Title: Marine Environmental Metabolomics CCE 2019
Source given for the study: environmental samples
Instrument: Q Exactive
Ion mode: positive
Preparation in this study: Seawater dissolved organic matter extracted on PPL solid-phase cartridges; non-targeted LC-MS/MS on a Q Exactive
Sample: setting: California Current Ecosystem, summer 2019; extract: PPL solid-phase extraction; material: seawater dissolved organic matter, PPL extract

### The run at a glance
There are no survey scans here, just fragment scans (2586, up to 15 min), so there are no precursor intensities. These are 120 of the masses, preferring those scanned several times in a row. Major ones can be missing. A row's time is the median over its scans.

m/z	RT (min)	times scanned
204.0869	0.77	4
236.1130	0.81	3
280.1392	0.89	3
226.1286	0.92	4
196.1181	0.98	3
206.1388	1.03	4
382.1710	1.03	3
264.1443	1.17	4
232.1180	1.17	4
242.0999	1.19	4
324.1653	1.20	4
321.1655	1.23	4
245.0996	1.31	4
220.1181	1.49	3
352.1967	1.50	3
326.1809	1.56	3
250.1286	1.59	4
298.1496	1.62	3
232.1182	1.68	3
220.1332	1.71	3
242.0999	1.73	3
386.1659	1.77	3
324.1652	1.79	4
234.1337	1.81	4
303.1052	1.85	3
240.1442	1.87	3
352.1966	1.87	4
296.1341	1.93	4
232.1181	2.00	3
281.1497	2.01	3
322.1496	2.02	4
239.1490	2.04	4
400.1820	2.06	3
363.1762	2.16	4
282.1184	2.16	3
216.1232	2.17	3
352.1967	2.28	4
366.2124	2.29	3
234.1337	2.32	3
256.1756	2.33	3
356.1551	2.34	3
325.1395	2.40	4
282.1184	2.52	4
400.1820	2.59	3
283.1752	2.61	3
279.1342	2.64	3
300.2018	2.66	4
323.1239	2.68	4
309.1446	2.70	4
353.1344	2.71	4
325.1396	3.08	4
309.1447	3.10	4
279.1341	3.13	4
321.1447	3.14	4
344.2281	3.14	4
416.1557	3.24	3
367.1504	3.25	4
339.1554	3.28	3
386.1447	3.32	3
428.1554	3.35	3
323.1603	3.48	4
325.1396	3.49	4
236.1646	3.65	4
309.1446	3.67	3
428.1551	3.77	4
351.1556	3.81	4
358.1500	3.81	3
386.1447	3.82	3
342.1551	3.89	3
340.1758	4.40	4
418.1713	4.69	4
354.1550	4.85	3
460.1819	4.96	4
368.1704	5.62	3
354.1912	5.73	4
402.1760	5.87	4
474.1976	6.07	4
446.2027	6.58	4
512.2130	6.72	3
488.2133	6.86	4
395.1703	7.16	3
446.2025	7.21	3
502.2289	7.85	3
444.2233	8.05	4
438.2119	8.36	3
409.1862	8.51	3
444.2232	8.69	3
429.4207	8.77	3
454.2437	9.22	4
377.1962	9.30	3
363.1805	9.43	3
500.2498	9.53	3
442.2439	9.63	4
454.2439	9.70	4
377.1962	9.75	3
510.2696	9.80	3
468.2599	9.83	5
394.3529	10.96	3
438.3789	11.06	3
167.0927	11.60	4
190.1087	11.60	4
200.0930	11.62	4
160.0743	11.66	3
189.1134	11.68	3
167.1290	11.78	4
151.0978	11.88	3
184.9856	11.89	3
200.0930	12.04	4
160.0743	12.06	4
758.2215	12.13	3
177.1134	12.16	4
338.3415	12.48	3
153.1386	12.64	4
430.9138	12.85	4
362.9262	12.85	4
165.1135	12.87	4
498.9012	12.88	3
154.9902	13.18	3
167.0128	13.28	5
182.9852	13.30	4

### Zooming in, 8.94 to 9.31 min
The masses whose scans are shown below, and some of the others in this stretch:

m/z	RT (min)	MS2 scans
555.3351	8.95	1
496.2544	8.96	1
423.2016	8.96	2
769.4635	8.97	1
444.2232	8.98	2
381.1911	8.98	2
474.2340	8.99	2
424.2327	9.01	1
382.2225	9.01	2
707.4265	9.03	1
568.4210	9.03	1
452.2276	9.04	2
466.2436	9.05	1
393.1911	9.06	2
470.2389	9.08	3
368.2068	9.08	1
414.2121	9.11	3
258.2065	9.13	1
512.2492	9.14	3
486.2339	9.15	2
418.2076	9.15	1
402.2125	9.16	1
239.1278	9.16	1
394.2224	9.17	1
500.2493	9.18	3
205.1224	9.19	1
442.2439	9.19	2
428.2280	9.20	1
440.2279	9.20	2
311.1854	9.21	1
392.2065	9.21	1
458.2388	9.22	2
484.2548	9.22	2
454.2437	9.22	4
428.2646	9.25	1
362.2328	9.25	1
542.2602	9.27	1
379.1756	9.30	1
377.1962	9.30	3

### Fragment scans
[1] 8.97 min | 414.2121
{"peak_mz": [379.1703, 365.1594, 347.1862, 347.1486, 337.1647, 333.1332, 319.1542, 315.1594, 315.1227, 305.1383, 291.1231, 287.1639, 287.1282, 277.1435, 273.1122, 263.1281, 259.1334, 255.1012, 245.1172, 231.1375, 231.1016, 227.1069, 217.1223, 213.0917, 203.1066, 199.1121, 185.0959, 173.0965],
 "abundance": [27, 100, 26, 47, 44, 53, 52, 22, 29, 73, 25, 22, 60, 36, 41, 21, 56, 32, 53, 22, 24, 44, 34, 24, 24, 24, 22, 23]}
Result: C20H32NO8+; most likely C20H28O8 as [M+NH4]+. No structure assigned.
Peak assignments: 365.1594 C19H25O7+ | 337.1647 C18H25O6+ (loss of C2H7NO2) | 333.1332 C18H21O6+ | 319.1542 C18H23O5+ | 315.1594 C19H23O4+ | 315.1227 C18H19O5+ | 305.1383 C17H21O5+ | 287.1282 C17H19O4+ | 277.1435 C16H21O4+ (loss of C4H11NO4) | 263.1281 C15H19O4+ (loss of C5H13NO4) | 227.1069 C15H15O2+ | 217.1223 C14H17O2+ (loss of C6H15NO6) | 213.0917 C14H13O2+ | 203.1066 C13H15O2+ | 199.1121 C14H15O+ | 185.0959 C13H13O+ | 173.0965 C12H13O+

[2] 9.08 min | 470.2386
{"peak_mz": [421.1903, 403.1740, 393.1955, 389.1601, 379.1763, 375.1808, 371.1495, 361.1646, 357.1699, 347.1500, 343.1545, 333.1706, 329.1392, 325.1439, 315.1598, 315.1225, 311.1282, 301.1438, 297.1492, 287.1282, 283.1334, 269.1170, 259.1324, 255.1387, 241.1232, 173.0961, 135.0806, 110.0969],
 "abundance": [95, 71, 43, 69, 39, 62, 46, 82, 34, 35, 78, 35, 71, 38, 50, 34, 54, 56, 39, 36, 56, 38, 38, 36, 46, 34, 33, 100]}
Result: The ion is C23H36NO9+.
Peak assignments: 389.1601 C21H25O7+ | 379.1763 C20H27O7+ (loss of C3H9NO2) | 375.1808 C21H27O6+ | 371.1495 C21H23O6+ | 361.1646 C20H25O6+ | 357.1699 C21H25O5+ | 343.1545 C20H23O5+ | 333.1706 C19H25O5+ (loss of C4H11NO4) | 325.1439 C20H21O4+ | 255.1387 C17H19O2+ | 241.1232 C16H17O2+ | 173.0961 C12H13O+ | 135.0806 C9H11O+

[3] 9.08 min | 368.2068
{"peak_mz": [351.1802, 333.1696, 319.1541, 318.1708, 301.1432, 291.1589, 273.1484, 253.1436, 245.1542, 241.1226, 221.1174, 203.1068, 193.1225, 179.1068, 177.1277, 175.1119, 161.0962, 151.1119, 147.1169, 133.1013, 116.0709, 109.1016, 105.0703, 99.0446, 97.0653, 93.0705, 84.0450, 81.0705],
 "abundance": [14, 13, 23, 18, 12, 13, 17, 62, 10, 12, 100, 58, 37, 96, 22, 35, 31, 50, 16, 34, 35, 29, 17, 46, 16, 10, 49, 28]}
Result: The ion is C19H30NO6+.
Peak assignments: 351.1802 C19H27O6+ (loss of NH3) | 333.1696 C19H25O5+ (loss of H2O + NH3) | 319.1541 C18H23O5+ | 318.1708 C18H24NO4+ | 273.1484 C17H21O3+ | 253.1436 C14H21O4+ (loss of C5H9NO2) | 245.1542 C16H21O2+ (loss of C3H9NO4) | 241.1226 C16H17O2+ | 221.1174 C13H17O3+ (loss of C6H13NO3) | 203.1068 C13H15O2+ (loss of C6H15NO4) | 193.1225 C12H17O2+ (loss of C7H13NO4) | 179.1068 C11H15O2+ (loss of C8H15NO4) | 177.1277 C12H17O+ (loss of C7H13NO5) | 175.1119 C12H15O+ (loss of C7H15NO5) | 161.0962 C11H13O+ | 151.1119 C10H15O+ | 147.1169 C11H15+ | 133.1013 C10H13+ | 109.1016 C8H13+ | 105.0703 C8H9+ | 99.0446 C5H7O2+ | 97.0653 C6H9O+ | 93.0705 C7H9+ | 81.0705 C6H9+

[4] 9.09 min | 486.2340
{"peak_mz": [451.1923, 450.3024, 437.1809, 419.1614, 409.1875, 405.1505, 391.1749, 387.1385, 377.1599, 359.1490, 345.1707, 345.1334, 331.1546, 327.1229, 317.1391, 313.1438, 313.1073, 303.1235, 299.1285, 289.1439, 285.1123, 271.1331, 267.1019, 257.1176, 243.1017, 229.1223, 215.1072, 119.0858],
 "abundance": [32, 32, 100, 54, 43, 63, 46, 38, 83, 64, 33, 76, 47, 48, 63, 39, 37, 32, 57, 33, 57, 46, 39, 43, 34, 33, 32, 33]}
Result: C23H36NO10+; most likely C23H32O10 as [M+NH4]+. No structure assigned.
Peak assignments: 437.1809 C22H29O9+ | 409.1875 C21H29O8+ (loss of C2H7NO2) | 377.1599 C20H25O7+ | 359.1490 C20H23O6+ | 345.1707 C20H25O5+ | 289.1439 C17H21O4+ (loss of C6H15NO6) | 267.1019 C17H15O3+ | 257.1176 C16H17O3+ | 243.1017 C15H15O3+ | 229.1223 C15H17O2+ | 215.1072 C14H15O2+ | 119.0858 C9H11+

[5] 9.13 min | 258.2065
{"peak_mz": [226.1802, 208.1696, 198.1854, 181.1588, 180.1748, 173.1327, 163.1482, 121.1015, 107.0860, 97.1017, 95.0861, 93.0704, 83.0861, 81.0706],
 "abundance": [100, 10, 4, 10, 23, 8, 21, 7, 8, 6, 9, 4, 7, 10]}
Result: C14H28NO3+; most likely C14H27NO3 as [M+H]+. No structure assigned.
Ranked candidates for C14H27NO3 [M+H]+: COC(=O)CCCCCCCCCCCC(N)=O (in silico), p=9% | 14-amino-14-oxotetradecanoic acid, NC(=O)CCCCCCCCCCCCC(=O)O (in silico), p=3% | something else, p=88%
Peak assignments: 226.1802 C13H24NO2+ (loss of CH4O) | 208.1696 C13H22NO+ | 198.1854 C12H24NO+ (loss of C2H4O2) | 181.1588 C12H21O+ (loss of C2H7NO2) | 180.1748 C12H22N+ (loss of C2H6O3) | 173.1327 C13H17+ | 163.1482 C12H19+ | 121.1015 C9H13+ | 107.0860 C8H11+ | 97.1017 C7H13+ (loss of C7H15NO3) | 95.0861 C7H11+ (loss of C7H17NO3) | 93.0704 C7H9+ | 83.0861 C6H11+ (loss of C8H17NO3) | 81.0706 C6H9+ (loss of C8H19NO3)

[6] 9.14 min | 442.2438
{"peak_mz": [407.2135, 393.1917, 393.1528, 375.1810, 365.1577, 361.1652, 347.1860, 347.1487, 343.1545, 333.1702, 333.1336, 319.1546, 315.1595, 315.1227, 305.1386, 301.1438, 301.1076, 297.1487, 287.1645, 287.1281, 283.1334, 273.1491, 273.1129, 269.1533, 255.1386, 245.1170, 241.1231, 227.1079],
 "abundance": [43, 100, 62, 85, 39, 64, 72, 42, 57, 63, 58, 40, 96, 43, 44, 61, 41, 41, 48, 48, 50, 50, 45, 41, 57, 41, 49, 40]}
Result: C22H36NO8+; most likely C22H32O8 as [M+NH4]+. No structure assigned.
Peak assignments: 393.1917 C21H29O7+ | 375.1810 C21H27O6+ | 361.1652 C20H25O6+ | 347.1860 C20H27O5+ | 343.1545 C20H23O5+ | 333.1702 C19H25O5+ | 315.1595 C19H23O4+ | 297.1487 C19H21O3+ | 241.1231 C16H17O2+ | 227.1079 C15H15O2+

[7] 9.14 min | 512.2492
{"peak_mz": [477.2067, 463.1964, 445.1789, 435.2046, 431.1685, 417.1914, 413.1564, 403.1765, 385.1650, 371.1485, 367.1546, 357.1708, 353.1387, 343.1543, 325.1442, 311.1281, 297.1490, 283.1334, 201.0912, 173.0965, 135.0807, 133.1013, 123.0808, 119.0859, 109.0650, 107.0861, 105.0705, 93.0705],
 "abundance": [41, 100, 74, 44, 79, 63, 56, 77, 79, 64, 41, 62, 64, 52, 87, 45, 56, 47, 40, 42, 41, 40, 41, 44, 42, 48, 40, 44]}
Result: C25H38NO10+; most likely C25H34O10 as [M+NH4]+. No structure assigned.
Peak assignments: 463.1964 C24H31O9+ | 435.2046 C23H31O8+ (loss of C2H7NO2) | 417.1914 C23H29O7+ | 403.1765 C22H27O7+ | 385.1650 C22H25O6+ | 367.1546 C22H23O5+ | 201.0912 C13H13O2+ | 173.0965 C12H13O+ | 135.0807 C9H11O+ | 133.1013 C10H13+ | 123.0808 C8H11O+ | 119.0859 C9H11+ | 109.0650 C7H9O+ | 107.0861 C8H11+ | 105.0705 C8H9+ | 93.0705 C7H9+

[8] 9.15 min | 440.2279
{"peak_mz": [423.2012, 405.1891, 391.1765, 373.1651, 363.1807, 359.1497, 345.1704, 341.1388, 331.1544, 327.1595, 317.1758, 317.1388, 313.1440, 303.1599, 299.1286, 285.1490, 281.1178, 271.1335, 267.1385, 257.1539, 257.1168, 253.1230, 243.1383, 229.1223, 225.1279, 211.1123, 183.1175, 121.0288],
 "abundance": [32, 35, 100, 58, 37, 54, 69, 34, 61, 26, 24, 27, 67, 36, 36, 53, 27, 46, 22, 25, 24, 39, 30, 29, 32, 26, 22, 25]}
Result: C22H34NO8+; most likely C22H30O8 as [M+NH4]+. No structure assigned.
Peak assignments: 423.2012 C22H31O8+ (loss of NH3) | 391.1765 C21H27O7+ | 373.1651 C21H25O6+ | 363.1807 C20H27O6+ (loss of C2H7NO2) | 359.1497 C20H23O6+ | 345.1704 C20H25O5+ | 341.1388 C20H21O5+ | 331.1544 C19H23O5+ | 327.1595 C20H23O4+ | 317.1758 C19H25O4+ (loss of C3H9NO4) | 313.1440 C19H21O4+ | 303.1599 C18H23O4+ (loss of C4H11NO4) | 257.1539 C17H21O2+ (loss of C5H13NO6) | 243.1383 C16H19O2+ (loss of C6H15NO6) | 229.1223 C15H17O2+ | 225.1279 C16H17O+ | 211.1123 C15H15O+ | 183.1175 C14H15+ | 121.0288 C7H5O2+

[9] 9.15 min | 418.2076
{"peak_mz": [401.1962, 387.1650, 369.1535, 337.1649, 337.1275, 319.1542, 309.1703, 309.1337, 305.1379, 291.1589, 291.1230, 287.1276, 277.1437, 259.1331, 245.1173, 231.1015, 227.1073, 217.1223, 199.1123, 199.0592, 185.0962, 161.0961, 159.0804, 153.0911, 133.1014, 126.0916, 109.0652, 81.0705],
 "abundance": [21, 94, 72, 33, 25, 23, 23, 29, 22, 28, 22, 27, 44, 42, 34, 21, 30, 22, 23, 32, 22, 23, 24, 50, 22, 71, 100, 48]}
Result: By mass alone: 133.1014 C10H13+, 126.0916 C7H12NO+, 109.0652 C7H9O+, 81.0705 C6H9+. No formula scored well. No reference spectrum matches.

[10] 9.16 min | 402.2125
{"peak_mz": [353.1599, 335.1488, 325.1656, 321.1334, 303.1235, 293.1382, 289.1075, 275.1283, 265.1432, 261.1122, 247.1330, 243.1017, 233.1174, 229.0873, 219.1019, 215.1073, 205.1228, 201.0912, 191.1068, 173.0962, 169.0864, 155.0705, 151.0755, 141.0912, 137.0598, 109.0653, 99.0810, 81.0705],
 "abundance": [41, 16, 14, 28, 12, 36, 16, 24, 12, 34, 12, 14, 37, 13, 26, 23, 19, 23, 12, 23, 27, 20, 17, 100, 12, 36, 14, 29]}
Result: C19H32NO8+; most likely C19H28O8 as [M+NH4]+. No structure assigned.
Peak assignments: 353.1599 C18H25O7+ | 335.1488 C18H23O6+ | 325.1656 C17H25O6+ (loss of C2H7NO2) | 321.1334 C17H21O6+ | 303.1235 C17H19O5+ | 289.1075 C16H17O5+ | 275.1283 C16H19O4+ | 219.1019 C13H15O3+ | 215.1073 C14H15O2+ | 205.1228 C13H17O2+ (loss of C6H15NO6) | 201.0912 C13H13O2+ | 191.1068 C12H15O2+ | 173.0962 C12H13O+ | 169.0864 C9H13O3+ | 155.0705 C8H11O3+ | 151.0755 C9H11O2+ | 141.0912 C8H13O2+ | 137.0598 C8H9O2+ | 109.0653 C7H9O+ | 99.0810 C6H11O+ | 81.0705 C6H9+

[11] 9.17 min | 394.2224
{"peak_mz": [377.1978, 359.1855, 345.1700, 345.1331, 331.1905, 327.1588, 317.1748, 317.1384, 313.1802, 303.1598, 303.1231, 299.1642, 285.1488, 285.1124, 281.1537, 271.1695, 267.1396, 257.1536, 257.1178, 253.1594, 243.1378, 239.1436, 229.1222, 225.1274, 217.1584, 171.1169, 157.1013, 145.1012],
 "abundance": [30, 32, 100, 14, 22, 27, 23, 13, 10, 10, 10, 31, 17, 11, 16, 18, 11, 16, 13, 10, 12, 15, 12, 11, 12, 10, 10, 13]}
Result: C21H32NO6+; most likely C21H28O6 as [M+NH4]+. No structure assigned.
Peak assignments: 377.1978 C21H29O6+ (loss of NH3) | 359.1855 C21H27O5+ (loss of H2O + NH3) | 345.1700 C20H25O5+ | 331.1905 C20H27O4+ (loss of CH5NO2) | 317.1748 C19H25O4+ (loss of C2H7NO2) | 317.1384 C18H21O5+ | 313.1802 C20H25O3+ | 303.1598 C18H23O4+ (loss of C3H9NO2) | 299.1642 C19H23O3+ | 285.1488 C18H21O3+ | 281.1537 C19H21O2+ | 271.1695 C18H23O2+ (loss of C3H9NO4) | 267.1396 C18H19O2+ | 257.1536 C17H21O2+ (loss of C4H11NO4) | 253.1594 C18H21O+ | 243.1378 C16H19O2+ (loss of C5H13NO4) | 229.1222 C15H17O2+ (loss of C6H15NO4) | 171.1169 C13H15+ | 157.1013 C12H13+ | 145.1012 C11H13+

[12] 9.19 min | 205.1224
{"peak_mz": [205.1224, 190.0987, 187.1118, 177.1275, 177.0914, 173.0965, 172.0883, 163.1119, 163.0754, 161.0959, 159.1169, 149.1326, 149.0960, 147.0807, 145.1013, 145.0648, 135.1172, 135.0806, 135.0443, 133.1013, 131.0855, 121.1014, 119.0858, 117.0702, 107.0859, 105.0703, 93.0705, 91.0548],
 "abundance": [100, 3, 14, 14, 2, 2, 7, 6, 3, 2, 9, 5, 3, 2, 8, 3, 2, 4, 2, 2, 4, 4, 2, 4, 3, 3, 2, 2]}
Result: The ion is C13H17O2+.
Peak assignments: 205.1224 precursor | 190.0987 C12H14O2+• | 187.1118 C13H15O+ (loss of H2O) | 177.1275 C12H17O+ (loss of CO) | 177.0914 C11H13O2+ (loss of C2H4) | 173.0965 C12H13O+ (loss of CH4O) | 172.0883 C12H12O+• | 163.1119 C11H15O+ (loss of C2H2O) | 163.0754 C10H11O2+ (loss of C3H6) | 161.0959 C11H13O+ (loss of C2H4O) | 159.1169 C12H15+ (loss of CH2O2) | 149.1326 C11H17+ (loss of C2O2) | 149.0960 C10H13O+ (loss of C3H4O) | 147.0807 C10H11O+ (loss of C3H6O) | 145.1013 C11H13+ (loss of C2H4O2) | 145.0648 C10H9O+ (loss of C3H8O) | 135.1172 C10H15+ (loss of C3H2O2) | 135.0806 C9H11O+ (loss of C4H6O) | 135.0443 C8H7O2+ (loss of C5H10) | 133.1013 C10H13+ (loss of C3H4O2) | 131.0855 C10H11+ (loss of C3H6O2) | 121.1014 C9H13+ (loss of C4H4O2) | 119.0858 C9H11+ (loss of C4H6O2) | 117.0702 C9H9+ (loss of C4H8O2) | 107.0859 C8H11+ (loss of C5H6O2) | 105.0703 C8H9+ (loss of C5H8O2) | 93.0705 C7H9+ (loss of C6H8O2) | 91.0548 C7H7+ (loss of C6H10O2)

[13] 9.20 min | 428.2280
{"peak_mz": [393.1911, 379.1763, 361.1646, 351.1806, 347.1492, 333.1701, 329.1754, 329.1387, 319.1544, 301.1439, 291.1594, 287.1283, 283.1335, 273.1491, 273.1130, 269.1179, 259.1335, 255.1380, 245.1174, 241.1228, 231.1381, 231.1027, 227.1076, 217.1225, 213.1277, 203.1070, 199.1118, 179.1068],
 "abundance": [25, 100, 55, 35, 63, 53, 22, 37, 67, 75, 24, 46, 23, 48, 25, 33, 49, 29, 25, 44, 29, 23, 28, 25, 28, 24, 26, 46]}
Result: C21H34NO8+; most likely C21H30O8 as [M+NH4]+. No structure assigned.
Peak assignments: 393.1911 C21H29O7+ (loss of H2O + NH3) | 379.1763 C20H27O7+ | 361.1646 C20H25O6+ | 351.1806 C19H27O6+ (loss of C2H7NO2) | 347.1492 C19H23O6+ | 333.1701 C19H25O5+ | 329.1754 C20H25O4+ | 329.1387 C19H21O5+ | 319.1544 C18H23O5+ | 301.1439 C18H21O4+ | 291.1594 C17H23O4+ (loss of C4H11NO4) | 283.1335 C18H19O3+ | 231.1381 C15H19O2+ (loss of C6H15NO6) | 231.1027 C14H15O3+ | 227.1076 C15H15O2+ | 217.1225 C14H17O2+ | 213.1277 C15H17O+ | 203.1070 C13H15O2+ | 199.1118 C14H15O+ | 179.1068 C11H15O2+

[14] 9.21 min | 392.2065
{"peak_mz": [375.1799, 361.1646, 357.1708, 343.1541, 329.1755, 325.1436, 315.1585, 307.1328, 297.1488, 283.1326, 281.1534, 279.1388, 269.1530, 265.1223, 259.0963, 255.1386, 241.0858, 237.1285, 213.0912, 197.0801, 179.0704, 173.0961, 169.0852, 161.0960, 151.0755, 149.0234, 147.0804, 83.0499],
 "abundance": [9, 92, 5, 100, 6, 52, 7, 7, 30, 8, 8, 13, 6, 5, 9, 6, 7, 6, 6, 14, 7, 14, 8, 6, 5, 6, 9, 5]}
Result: C21H30NO6+; most likely C21H26O6 as [M+NH4]+. No structure assigned.
Peak assignments: 361.1646 C20H25O6+ (loss of CH5N) | 357.1708 C21H25O5+ (loss of H2O + NH3) | 343.1541 C20H23O5+ | 329.1755 C20H25O4+ (loss of CH5NO2) | 325.1436 C20H21O4+ | 307.1328 C20H19O3+ | 297.1488 C19H21O3+ | 279.1388 C19H19O2+ | 265.1223 C18H17O2+ | 255.1386 C17H19O2+ (loss of C4H11NO4) | 213.0912 C14H13O2+ (loss of C7H17NO4) | 179.0704 C10H11O3+ | 173.0961 C12H13O+ | 161.0960 C11H13O+ | 151.0755 C9H11O2+ | 149.0234 C8H5O3+ | 147.0804 C10H11O+ | 83.0499 C5H7O+

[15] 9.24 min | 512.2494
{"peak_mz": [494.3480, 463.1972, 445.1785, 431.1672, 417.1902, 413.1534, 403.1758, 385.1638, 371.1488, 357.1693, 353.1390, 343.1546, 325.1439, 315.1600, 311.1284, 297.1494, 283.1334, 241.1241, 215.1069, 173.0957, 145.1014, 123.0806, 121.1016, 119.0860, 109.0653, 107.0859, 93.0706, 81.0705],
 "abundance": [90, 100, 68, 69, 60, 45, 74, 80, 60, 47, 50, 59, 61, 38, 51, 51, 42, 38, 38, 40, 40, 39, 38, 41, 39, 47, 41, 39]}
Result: The ion is C25H38NO10+.
Peak assignments: 463.1972 C24H31O9+ | 403.1758 C22H27O7+ | 315.1600 C19H23O4+ (loss of C6H15NO6) | 241.1241 C16H17O2+ | 215.1069 C14H15O2+ | 173.0957 C12H13O+ | 145.1014 C11H13+ | 123.0806 C8H11O+ | 121.1016 C9H13+ | 119.0860 C9H11+ | 109.0653 C7H9O+ | 107.0859 C8H11+ | 93.0706 C7H9+ | 81.0705 C6H9+

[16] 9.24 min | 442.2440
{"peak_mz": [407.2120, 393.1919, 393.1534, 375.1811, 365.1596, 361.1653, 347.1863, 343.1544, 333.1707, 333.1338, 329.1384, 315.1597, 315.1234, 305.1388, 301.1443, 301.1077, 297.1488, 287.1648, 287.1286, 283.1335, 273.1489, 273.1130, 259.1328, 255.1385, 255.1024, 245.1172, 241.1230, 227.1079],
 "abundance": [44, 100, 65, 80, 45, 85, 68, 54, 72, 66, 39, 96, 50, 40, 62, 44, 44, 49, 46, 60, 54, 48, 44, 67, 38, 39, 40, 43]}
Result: C22H36NO8+; most likely C22H32O8 as [M+NH4]+. No structure assigned.
Peak assignments: 393.1919 C21H29O7+ | 375.1811 C21H27O6+ | 365.1596 C19H25O7+ | 361.1653 C20H25O6+ | 347.1863 C20H27O5+ | 343.1544 C20H23O5+ | 333.1707 C19H25O5+ | 329.1384 C19H21O5+ | 315.1597 C19H23O4+ | 297.1488 C19H21O3+ | 241.1230 C16H17O2+ | 227.1079 C15H15O2+

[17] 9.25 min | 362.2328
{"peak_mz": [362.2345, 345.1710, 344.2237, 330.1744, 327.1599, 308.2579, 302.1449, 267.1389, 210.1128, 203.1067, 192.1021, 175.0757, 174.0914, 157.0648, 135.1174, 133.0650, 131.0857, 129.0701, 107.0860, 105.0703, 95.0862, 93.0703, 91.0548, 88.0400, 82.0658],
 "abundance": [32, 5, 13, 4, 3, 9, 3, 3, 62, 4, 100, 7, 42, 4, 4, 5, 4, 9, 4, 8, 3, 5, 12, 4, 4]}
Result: The ion is C21H32NO4+.
Peak assignments: 362.2345 precursor | 344.2237 C21H30NO3+ (loss of H2O) | 210.1128 C11H16NO3+ (loss of C10H16O) | 192.1021 C11H14NO2+ (loss of C10H18O2) | 175.0757 C11H11O2+ (loss of C10H21NO2) | 174.0914 C11H12NO+ (loss of C10H20O3) | 157.0648 C11H9O+ | 133.0650 C9H9O+ | 129.0701 C10H9+ | 107.0860 C8H11+ | 105.0703 C8H9+ | 93.0703 C7H9+ | 91.0548 C7H7+ | 88.0400 C3H6NO2+

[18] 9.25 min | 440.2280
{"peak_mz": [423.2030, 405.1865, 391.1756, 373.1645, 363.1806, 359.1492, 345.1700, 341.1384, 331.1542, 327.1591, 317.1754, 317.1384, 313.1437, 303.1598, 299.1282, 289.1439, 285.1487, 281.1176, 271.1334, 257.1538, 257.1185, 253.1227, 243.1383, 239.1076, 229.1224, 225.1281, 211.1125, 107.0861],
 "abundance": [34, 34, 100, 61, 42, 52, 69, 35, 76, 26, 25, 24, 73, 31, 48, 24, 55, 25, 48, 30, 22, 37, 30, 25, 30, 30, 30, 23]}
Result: C22H34NO8+; most likely C22H30O8 as [M+NH4]+. No structure assigned.
Peak assignments: 423.2030 C22H31O8+ (loss of NH3) | 391.1756 C21H27O7+ | 373.1645 C21H25O6+ | 363.1806 C20H27O6+ (loss of C2H7NO2) | 359.1492 C20H23O6+ | 345.1700 C20H25O5+ | 341.1384 C20H21O5+ | 331.1542 C19H23O5+ | 327.1591 C20H23O4+ | 317.1754 C19H25O4+ (loss of C3H9NO4) | 313.1437 C19H21O4+ | 303.1598 C18H23O4+ (loss of C4H11NO4) | 289.1439 C17H21O4+ (loss of C5H13NO4) | 257.1538 C17H21O2+ (loss of C5H13NO6) | 243.1383 C16H19O2+ (loss of C6H15NO6) | 239.1076 C16H15O2+ | 229.1224 C15H17O2+ | 225.1281 C16H17O+ | 211.1125 C15H15O+ | 107.0861 C8H11+

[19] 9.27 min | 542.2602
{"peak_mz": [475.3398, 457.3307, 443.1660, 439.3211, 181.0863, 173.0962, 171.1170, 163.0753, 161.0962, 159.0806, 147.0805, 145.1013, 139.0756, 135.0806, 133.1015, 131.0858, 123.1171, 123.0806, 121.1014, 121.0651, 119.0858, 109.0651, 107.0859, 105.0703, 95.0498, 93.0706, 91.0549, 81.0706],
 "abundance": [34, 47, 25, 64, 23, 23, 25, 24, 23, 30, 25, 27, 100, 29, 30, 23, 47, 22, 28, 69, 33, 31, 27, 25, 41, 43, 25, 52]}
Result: Best ion formula, uncertain: C26H40NO11+.
Peak assignments: 181.0863 C10H13O3+ | 173.0962 C12H13O+ | 171.1170 C13H15+ | 163.0753 C10H11O2+ | 161.0962 C11H13O+ | 159.0806 C11H11O+ | 147.0805 C10H11O+ | 145.1013 C11H13+ | 139.0756 C8H11O2+ | 135.0806 C9H11O+ | 133.1015 C10H13+ | 131.0858 C10H11+ | 123.1171 C9H15+ | 123.0806 C8H11O+ | 121.1014 C9H13+ | 121.0651 C8H9O+ | 119.0858 C9H11+ | 109.0651 C7H9O+ | 107.0859 C8H11+ | 105.0703 C8H9+ | 95.0498 C6H7O+ | 93.0706 C7H9+ | 91.0549 C7H7+ | 81.0706 C6H9+

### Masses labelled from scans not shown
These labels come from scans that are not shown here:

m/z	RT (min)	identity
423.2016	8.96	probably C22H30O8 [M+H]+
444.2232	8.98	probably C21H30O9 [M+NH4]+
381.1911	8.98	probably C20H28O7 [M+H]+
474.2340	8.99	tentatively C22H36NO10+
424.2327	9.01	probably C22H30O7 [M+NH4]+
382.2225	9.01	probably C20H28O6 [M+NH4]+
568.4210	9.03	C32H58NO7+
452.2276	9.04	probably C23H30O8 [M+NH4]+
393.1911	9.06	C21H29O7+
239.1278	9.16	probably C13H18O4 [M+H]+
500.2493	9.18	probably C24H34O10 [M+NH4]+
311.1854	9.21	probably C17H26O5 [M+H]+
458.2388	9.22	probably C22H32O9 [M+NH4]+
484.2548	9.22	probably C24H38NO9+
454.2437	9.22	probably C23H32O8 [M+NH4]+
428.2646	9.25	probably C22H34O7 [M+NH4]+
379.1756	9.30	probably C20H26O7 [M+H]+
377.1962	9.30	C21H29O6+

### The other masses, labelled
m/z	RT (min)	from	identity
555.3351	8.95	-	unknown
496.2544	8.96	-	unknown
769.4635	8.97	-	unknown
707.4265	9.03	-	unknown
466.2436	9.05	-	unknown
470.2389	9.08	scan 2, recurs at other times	C23H36NO9+ (perhaps background, or a peak's tail)
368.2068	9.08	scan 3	C19H30NO6+
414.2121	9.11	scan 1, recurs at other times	probably C20H28O8 [M+NH4]+ (perhaps background, or a peak's tail)
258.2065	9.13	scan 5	probably C14H27NO3 [M+H]+
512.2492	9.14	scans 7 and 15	probably C25H34O10 [M+NH4]+
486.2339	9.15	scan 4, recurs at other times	probably C23H32O10 [M+NH4]+ (perhaps background, or a peak's tail)
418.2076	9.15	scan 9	unknown
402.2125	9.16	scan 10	probably C19H28O8 [M+NH4]+
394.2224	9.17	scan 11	probably C21H28O6 [M+NH4]+
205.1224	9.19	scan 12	C13H17O2+
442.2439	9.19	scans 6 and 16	probably C22H32O8 [M+NH4]+
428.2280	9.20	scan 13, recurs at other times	probably C21H30O8 [M+NH4]+ (perhaps background, or a peak's tail)
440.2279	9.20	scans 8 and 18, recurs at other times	probably C22H30O8 [M+NH4]+ (perhaps background, or a peak's tail)
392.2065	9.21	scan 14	probably C21H26O6 [M+NH4]+
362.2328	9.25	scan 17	C21H32NO4+
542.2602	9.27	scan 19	tentatively C26H40NO11+